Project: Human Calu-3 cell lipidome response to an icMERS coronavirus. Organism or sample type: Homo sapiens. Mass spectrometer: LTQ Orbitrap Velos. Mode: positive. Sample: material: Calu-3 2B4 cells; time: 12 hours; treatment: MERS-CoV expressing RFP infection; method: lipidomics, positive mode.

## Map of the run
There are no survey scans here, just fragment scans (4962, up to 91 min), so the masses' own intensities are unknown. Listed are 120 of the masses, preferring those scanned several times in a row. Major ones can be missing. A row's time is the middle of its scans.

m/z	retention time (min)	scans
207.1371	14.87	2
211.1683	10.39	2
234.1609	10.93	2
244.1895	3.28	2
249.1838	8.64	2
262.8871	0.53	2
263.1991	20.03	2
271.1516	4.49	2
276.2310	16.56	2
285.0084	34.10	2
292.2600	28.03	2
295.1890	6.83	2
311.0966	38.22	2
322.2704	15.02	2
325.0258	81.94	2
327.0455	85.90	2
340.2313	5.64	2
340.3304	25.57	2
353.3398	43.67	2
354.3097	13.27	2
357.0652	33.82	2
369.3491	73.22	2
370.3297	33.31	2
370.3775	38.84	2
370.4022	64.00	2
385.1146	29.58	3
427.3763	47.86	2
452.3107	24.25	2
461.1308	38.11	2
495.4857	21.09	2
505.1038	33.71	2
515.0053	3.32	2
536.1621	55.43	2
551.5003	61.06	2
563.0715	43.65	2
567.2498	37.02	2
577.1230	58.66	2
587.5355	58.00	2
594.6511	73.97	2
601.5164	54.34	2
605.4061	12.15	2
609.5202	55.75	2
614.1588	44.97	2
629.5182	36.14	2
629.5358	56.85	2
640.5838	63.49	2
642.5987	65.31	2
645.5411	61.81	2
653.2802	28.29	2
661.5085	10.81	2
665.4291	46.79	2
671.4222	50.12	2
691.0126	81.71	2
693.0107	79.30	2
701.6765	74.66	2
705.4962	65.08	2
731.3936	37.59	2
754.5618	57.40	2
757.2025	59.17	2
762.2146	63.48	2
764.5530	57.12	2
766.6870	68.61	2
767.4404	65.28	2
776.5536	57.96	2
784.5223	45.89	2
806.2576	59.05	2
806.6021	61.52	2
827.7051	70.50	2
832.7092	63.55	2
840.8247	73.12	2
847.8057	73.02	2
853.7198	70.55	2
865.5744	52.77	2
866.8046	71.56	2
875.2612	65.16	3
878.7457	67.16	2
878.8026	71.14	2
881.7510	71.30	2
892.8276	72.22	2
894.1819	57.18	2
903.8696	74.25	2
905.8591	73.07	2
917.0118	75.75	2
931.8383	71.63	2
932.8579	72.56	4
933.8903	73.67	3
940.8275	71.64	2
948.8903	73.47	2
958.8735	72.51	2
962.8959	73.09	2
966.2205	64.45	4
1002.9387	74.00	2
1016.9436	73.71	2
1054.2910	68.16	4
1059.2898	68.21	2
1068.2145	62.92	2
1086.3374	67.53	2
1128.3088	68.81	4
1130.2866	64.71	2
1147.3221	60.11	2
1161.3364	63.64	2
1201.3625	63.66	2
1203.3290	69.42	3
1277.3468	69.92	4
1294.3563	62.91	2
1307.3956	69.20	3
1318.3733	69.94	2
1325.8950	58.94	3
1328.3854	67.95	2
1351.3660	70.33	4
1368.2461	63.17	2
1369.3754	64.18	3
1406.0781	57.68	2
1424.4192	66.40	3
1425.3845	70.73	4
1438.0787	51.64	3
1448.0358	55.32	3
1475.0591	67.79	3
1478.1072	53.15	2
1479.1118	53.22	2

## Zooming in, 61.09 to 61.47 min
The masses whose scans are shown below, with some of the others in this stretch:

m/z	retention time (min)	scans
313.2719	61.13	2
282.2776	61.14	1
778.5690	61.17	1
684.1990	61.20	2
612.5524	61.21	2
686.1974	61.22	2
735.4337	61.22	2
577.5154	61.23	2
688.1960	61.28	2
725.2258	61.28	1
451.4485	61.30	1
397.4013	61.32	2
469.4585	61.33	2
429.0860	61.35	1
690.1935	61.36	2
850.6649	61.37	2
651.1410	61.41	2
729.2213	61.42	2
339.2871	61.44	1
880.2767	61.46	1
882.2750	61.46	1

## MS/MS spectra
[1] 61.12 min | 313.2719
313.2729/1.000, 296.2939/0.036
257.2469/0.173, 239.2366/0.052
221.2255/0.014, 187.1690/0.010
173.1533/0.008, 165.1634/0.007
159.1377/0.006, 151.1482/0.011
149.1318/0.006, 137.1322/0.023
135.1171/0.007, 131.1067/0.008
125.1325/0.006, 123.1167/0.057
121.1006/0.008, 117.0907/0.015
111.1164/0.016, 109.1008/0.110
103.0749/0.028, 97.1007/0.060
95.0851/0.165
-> Probably MG 16:0, C19H38O4, as [M+H-H2O]+. Confidence 0.74.
Annotated peaks: 95.0851 C7H11+; 97.1007 C7H13+; 103.0749 C5H11O2+; 109.1008 C8H13+; 111.1164 C8H15+; 117.0907 C6H13O2+; 121.1006 C9H13+; 123.1167 C9H15+; 131.1067 C7H15O2+; 135.1171 C10H15+; 137.1322 C10H17+; 151.1482 C11H19+; 165.1634 C12H21+; 173.1533 C10H21O2+; 187.1690 C11H23O2+; 221.2255 C16H29+ (loss of C3H8O3); 239.2366 C16H31O+ (loss of C3H6O2); 257.2469 C16H33O2+ (loss of C3H4O); 313.2729 C19H37O3+ precursor

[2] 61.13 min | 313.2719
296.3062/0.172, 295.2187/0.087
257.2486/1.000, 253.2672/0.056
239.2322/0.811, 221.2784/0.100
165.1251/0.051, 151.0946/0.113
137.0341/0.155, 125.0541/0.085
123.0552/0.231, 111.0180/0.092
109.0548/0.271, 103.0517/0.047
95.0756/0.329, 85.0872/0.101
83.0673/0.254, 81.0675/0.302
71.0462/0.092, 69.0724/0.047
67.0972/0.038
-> Tentative composition C19H37O3+. This scan alone may not settle the call. Some main peaks are unassigned, so the spectrum may be mixed.

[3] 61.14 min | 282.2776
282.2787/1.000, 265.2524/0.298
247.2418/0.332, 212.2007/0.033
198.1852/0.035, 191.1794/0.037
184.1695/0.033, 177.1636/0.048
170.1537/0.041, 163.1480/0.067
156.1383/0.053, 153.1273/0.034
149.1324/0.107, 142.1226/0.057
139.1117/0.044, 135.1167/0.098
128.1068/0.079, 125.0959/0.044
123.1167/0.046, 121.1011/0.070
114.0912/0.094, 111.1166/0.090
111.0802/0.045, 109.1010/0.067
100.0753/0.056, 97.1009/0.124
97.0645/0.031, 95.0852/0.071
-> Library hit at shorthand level: FA 18:1 amide | C18H35NO | [M+H]+.
Annotated peaks: 95.0852 C7H11+; 97.0645 C6H9O+; 97.1009 C7H13+; 100.0753 C5H10NO+; 109.1010 C8H13+; 111.0802 C7H11O+; 111.1166 C8H15+; 114.0912 C6H12NO+; 121.1011 C9H13+; 123.1167 C9H15+; 125.0959 C8H13O+; 128.1068 C7H14NO+; 135.1167 C10H15+; 139.1117 C9H15O+; 142.1226 C8H16NO+; 149.1324 C11H17+; 153.1273 C10H17O+; 156.1383 C9H18NO+; 170.1537 C10H20NO+; 184.1695 C11H22NO+ (loss of C7H14); 198.1852 C12H24NO+ (loss of C6H12); 212.2007 C13H26NO+ (loss of C5H10); 247.2418 C18H31+ (loss of H2O + NH3); 265.2524 C18H33O+ (loss of NH3); 282.2787 C18H36NO+ precursor

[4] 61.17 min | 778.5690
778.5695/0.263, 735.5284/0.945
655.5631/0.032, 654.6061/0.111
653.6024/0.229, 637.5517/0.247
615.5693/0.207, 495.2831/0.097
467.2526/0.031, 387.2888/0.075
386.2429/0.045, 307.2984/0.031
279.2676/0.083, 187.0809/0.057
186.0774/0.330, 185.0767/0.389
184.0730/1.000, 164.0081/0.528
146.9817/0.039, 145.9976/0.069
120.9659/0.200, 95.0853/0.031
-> Tentative composition C43H82NNaO7P+. Confidence 0.70. Class: Glycerophospholipids.
Annotated peaks: 145.9976 C2H6NNaO3P+; 164.0081 C2H8NNaO4P+; 279.2676 C19H35O+; 386.2429 C18H38NNaO4P+; 387.2888 C25H39O3+; 495.2831 C25H45NaO6P+; 637.5517 C41H74NaO3+; 735.5284 C41H77NaO7P+ (loss of C2H5N); 778.5695 C43H82NNaO7P+ precursor

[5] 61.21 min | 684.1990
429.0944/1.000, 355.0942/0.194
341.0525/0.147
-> Likely siloxane background ion. This scan alone may not settle the call. Confidence 0.93.

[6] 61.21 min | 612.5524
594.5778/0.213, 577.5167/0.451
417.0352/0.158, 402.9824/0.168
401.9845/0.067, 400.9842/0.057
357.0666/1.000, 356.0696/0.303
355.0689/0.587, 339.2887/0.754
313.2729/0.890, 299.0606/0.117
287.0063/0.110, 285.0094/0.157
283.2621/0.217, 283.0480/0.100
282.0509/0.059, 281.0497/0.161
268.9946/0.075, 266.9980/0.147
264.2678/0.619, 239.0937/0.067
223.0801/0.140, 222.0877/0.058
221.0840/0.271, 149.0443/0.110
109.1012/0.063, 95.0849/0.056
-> Level 4: C37H74NO5+.
Annotated peaks: 95.0849 C7H11+; 109.1012 C8H13+; 149.0443 C5H9O5+; 264.2678 C18H34N+; 283.2621 C18H35O2+; 313.2729 C19H37O3+; 339.2887 C21H39O3+; 577.5167 C37H69O4+ (loss of H2O + NH3)

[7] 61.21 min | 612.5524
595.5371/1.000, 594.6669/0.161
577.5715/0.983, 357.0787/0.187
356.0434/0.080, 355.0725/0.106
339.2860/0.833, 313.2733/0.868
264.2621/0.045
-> Composition C37H74NO5+; not identified further. Some main peaks are unassigned, so the spectrum may be mixed.

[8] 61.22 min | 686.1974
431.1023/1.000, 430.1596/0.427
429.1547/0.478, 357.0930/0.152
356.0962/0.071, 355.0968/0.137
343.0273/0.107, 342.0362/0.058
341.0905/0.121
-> Likely siloxane background ion. This scan alone may not settle the call. Confidence 0.93.

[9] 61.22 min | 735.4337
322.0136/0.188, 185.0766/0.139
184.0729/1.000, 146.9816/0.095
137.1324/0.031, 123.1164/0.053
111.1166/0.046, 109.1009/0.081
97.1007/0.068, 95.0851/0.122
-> By mass alone: 123.1164 C9H15+, 109.1009 C8H13+, 97.1007 C7H13+, 95.0851 C7H11+.

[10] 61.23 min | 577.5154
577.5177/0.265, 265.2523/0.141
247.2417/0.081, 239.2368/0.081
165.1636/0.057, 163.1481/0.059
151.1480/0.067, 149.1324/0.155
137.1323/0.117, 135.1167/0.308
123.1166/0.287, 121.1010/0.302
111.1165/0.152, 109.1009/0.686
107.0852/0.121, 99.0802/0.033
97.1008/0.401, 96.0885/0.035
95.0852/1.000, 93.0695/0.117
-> Composition C37H69O4+; not identified further. Confidence 1.00.
Annotated peaks: 93.0695 C7H9+; 95.0852 C7H11+; 97.1008 C7H13+; 107.0852 C8H11+; 109.1009 C8H13+; 111.1165 C8H15+; 121.1010 C9H13+; 123.1166 C9H15+; 135.1167 C10H15+; 137.1323 C10H17+; 149.1324 C11H17+; 151.1480 C11H19+; 163.1481 C12H19+; 165.1636 C12H21+; 239.2368 C16H31O+; 247.2417 C18H31+; 265.2523 C18H33O+; 577.5177 C37H69O4+ precursor

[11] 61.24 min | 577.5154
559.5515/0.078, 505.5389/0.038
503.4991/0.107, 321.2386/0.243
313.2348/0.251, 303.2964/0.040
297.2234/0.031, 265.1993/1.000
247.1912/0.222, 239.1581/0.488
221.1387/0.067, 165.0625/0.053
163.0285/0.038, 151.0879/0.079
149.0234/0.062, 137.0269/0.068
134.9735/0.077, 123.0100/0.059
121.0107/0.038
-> Tentative composition C37H69O4+. This scan alone may not settle the call.

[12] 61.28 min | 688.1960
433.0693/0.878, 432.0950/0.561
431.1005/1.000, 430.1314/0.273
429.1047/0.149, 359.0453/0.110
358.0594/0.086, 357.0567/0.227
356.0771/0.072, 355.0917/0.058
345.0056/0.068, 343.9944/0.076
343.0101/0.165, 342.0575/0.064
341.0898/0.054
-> Formula candidates: C34H35NNaO13+ 0.10.

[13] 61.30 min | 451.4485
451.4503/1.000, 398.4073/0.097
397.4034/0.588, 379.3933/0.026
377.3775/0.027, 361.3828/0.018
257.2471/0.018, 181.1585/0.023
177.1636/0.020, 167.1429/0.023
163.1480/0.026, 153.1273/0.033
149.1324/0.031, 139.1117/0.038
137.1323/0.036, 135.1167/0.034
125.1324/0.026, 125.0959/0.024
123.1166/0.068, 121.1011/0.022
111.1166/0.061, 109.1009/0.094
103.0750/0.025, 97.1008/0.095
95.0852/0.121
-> Formula candidates: C30H59O2+ 0.88. Under C30H59O2+: assigned product ions: 397.4034 C26H53O2+, 379.3933 C26H51O+, 377.3775 C26H49O+, 163.1480 C12H19+, 153.1273 C10H17O+, 149.1324 C11H17+, 139.1117 C9H15O+, 137.1323 C10H17+, 135.1167 C10H15+, 125.1324 C9H17+, 125.0959 C8H13O+, 123.1166 C9H15+, 111.1166 C8H15+, 109.1009 C8H13+, 103.0750 C5H11O2+, 97.1008 C7H13+, 95.0852 C7H11+.

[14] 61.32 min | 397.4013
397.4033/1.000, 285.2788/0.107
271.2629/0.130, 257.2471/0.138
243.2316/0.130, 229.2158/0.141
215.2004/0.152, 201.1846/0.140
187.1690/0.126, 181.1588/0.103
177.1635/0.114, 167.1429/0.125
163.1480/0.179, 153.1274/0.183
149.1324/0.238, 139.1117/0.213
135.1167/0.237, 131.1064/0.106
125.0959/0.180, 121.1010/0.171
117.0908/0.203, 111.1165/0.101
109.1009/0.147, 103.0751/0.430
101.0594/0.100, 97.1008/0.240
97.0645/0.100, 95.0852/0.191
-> Likely formula C26H52O2 ([M+H]+, ion C26H53O2+). Confidence 0.85. Class: Fatty Acyls.
Annotated peaks: 95.0852 C7H11+; 97.0645 C6H9O+; 97.1008 C7H13+; 101.0594 C5H9O2+; 103.0751 C5H11O2+; 109.1009 C8H13+; 111.1165 C8H15+; 117.0908 C6H13O2+; 121.1010 C9H13+; 125.0959 C8H13O+; 131.1064 C7H15O2+; 135.1167 C10H15+; 139.1117 C9H15O+; 149.1324 C11H17+; 153.1274 C10H17O+; 163.1480 C12H19+; 167.1429 C11H19O+; 177.1635 C13H21+; 181.1588 C12H21O+; 187.1690 C11H23O2+; 201.1846 C12H25O2+; 215.2004 C13H27O2+; 229.2158 C14H29O2+; 243.2316 C15H31O2+; 257.2471 C16H33O2+; 271.2629 C17H35O2+; 285.2788 C18H37O2+; 397.4033 C26H53O2+ precursor
Candidates for C26H52O2 [M+H]+, with the chance of each: Methyl pentacosanoate, CCCCCCCCCCCCCCCCCCCCCCCCC(=O)OC, p=11%; Ethyl tetracosanoate, CCCCCCCCCCCCCCCCCCCCCCCC(=O)OCC, p=4%; octyl octadecanoate, CCCCCCCCCCCCCCCCCC(=O)OCCCCCCCC, p=3%; not listed, p=82%

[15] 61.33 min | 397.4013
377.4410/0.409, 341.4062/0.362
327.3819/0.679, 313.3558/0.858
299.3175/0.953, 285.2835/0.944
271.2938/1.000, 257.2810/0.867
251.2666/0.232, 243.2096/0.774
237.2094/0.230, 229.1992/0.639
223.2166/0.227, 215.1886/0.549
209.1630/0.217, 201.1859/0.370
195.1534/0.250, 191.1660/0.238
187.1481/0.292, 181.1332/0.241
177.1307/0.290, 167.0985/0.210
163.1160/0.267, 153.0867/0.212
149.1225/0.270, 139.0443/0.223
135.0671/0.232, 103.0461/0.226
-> Tentative composition C26H53O2+. This scan alone may not settle the call. Some main peaks are unassigned, so the spectrum may be mixed.

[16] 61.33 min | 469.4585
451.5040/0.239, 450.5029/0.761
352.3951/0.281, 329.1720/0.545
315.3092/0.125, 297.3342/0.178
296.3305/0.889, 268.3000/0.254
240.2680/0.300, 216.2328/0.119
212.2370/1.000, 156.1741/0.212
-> Tentative composition C30H61O3+. This scan alone may not settle the call.

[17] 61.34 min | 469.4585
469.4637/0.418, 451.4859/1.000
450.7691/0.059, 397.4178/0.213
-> Tentative composition C30H61O3+. This scan alone may not settle the call. Some main peaks are unassigned, so the spectrum may be mixed.

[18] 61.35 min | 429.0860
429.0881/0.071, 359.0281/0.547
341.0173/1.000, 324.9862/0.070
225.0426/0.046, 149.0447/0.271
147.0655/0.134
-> Likely siloxane background ion. Confidence 0.95.

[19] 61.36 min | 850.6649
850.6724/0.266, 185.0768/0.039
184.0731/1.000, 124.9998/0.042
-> Likely formula C50H92NO7P ([M+H]+, ion C50H93NO7P+). Confidence 0.79.
Annotated peaks: 124.9998 C2H6O4P+; 184.0731 C5H15NO4P+; 850.6724 C50H93NO7P+ precursor

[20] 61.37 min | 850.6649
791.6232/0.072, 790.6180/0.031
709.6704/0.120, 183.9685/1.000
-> Tentative composition C50H93NO7P+. This scan alone may not settle the call.

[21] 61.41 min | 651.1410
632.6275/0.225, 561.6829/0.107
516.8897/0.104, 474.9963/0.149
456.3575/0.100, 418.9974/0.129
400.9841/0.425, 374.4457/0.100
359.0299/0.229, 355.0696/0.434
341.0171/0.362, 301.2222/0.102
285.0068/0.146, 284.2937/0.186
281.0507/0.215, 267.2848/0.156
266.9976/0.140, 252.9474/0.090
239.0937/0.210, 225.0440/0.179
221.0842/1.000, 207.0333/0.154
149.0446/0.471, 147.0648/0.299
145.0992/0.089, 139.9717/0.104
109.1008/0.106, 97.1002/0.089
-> By mass alone: 149.0446 C5H9O5+, 109.1008 C8H13+.

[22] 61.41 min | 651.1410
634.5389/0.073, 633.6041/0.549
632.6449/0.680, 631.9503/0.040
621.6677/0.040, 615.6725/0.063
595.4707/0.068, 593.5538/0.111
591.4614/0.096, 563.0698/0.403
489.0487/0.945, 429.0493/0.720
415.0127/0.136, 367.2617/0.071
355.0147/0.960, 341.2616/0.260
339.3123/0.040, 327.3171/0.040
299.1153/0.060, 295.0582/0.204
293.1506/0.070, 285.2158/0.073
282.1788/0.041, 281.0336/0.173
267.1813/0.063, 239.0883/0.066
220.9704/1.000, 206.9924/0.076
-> Likely siloxane background ion. This scan alone may not settle the call. Confidence 0.93.

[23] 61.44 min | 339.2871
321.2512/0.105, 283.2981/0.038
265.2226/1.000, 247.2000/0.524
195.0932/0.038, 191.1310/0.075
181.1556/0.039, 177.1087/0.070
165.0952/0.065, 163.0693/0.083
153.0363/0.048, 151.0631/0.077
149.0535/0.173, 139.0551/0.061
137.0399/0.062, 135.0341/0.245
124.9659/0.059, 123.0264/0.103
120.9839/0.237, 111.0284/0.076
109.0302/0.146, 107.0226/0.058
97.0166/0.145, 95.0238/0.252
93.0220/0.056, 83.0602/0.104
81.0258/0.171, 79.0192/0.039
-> Tentative composition C21H39O3+. This scan alone may not settle the call. Some main peaks are unassigned, so the spectrum may be mixed.

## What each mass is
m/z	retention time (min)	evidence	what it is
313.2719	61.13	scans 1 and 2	likely MG 16:0, C19H38O4 [M+H-H2O]+
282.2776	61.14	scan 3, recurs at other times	putatively FA 18:1 amide, C18H35NO [M+H]+, usually a lab contaminant (perhaps background, or a peak's tail)
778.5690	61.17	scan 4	tentatively C43H82NNaO7P+
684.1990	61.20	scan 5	probably a siloxane background ion
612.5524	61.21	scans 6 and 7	C37H74NO5+
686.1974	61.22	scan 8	probably a siloxane background ion
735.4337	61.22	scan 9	unassigned
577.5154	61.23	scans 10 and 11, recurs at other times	C37H69O4+ (perhaps background, or a peak's tail)
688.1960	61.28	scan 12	unassigned
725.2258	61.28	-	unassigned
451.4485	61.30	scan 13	unassigned
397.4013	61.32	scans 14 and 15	probably C26H52O2 [M+H]+
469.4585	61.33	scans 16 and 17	tentatively C30H61O3+
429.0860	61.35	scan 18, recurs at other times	probably a siloxane background ion (perhaps background, or a peak's tail)
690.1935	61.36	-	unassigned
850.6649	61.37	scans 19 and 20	probably C50H92NO7P [M+H]+
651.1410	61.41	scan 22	probably a siloxane background ion
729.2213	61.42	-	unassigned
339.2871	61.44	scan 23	tentatively C21H39O3+ (the spectrum may be mixed)
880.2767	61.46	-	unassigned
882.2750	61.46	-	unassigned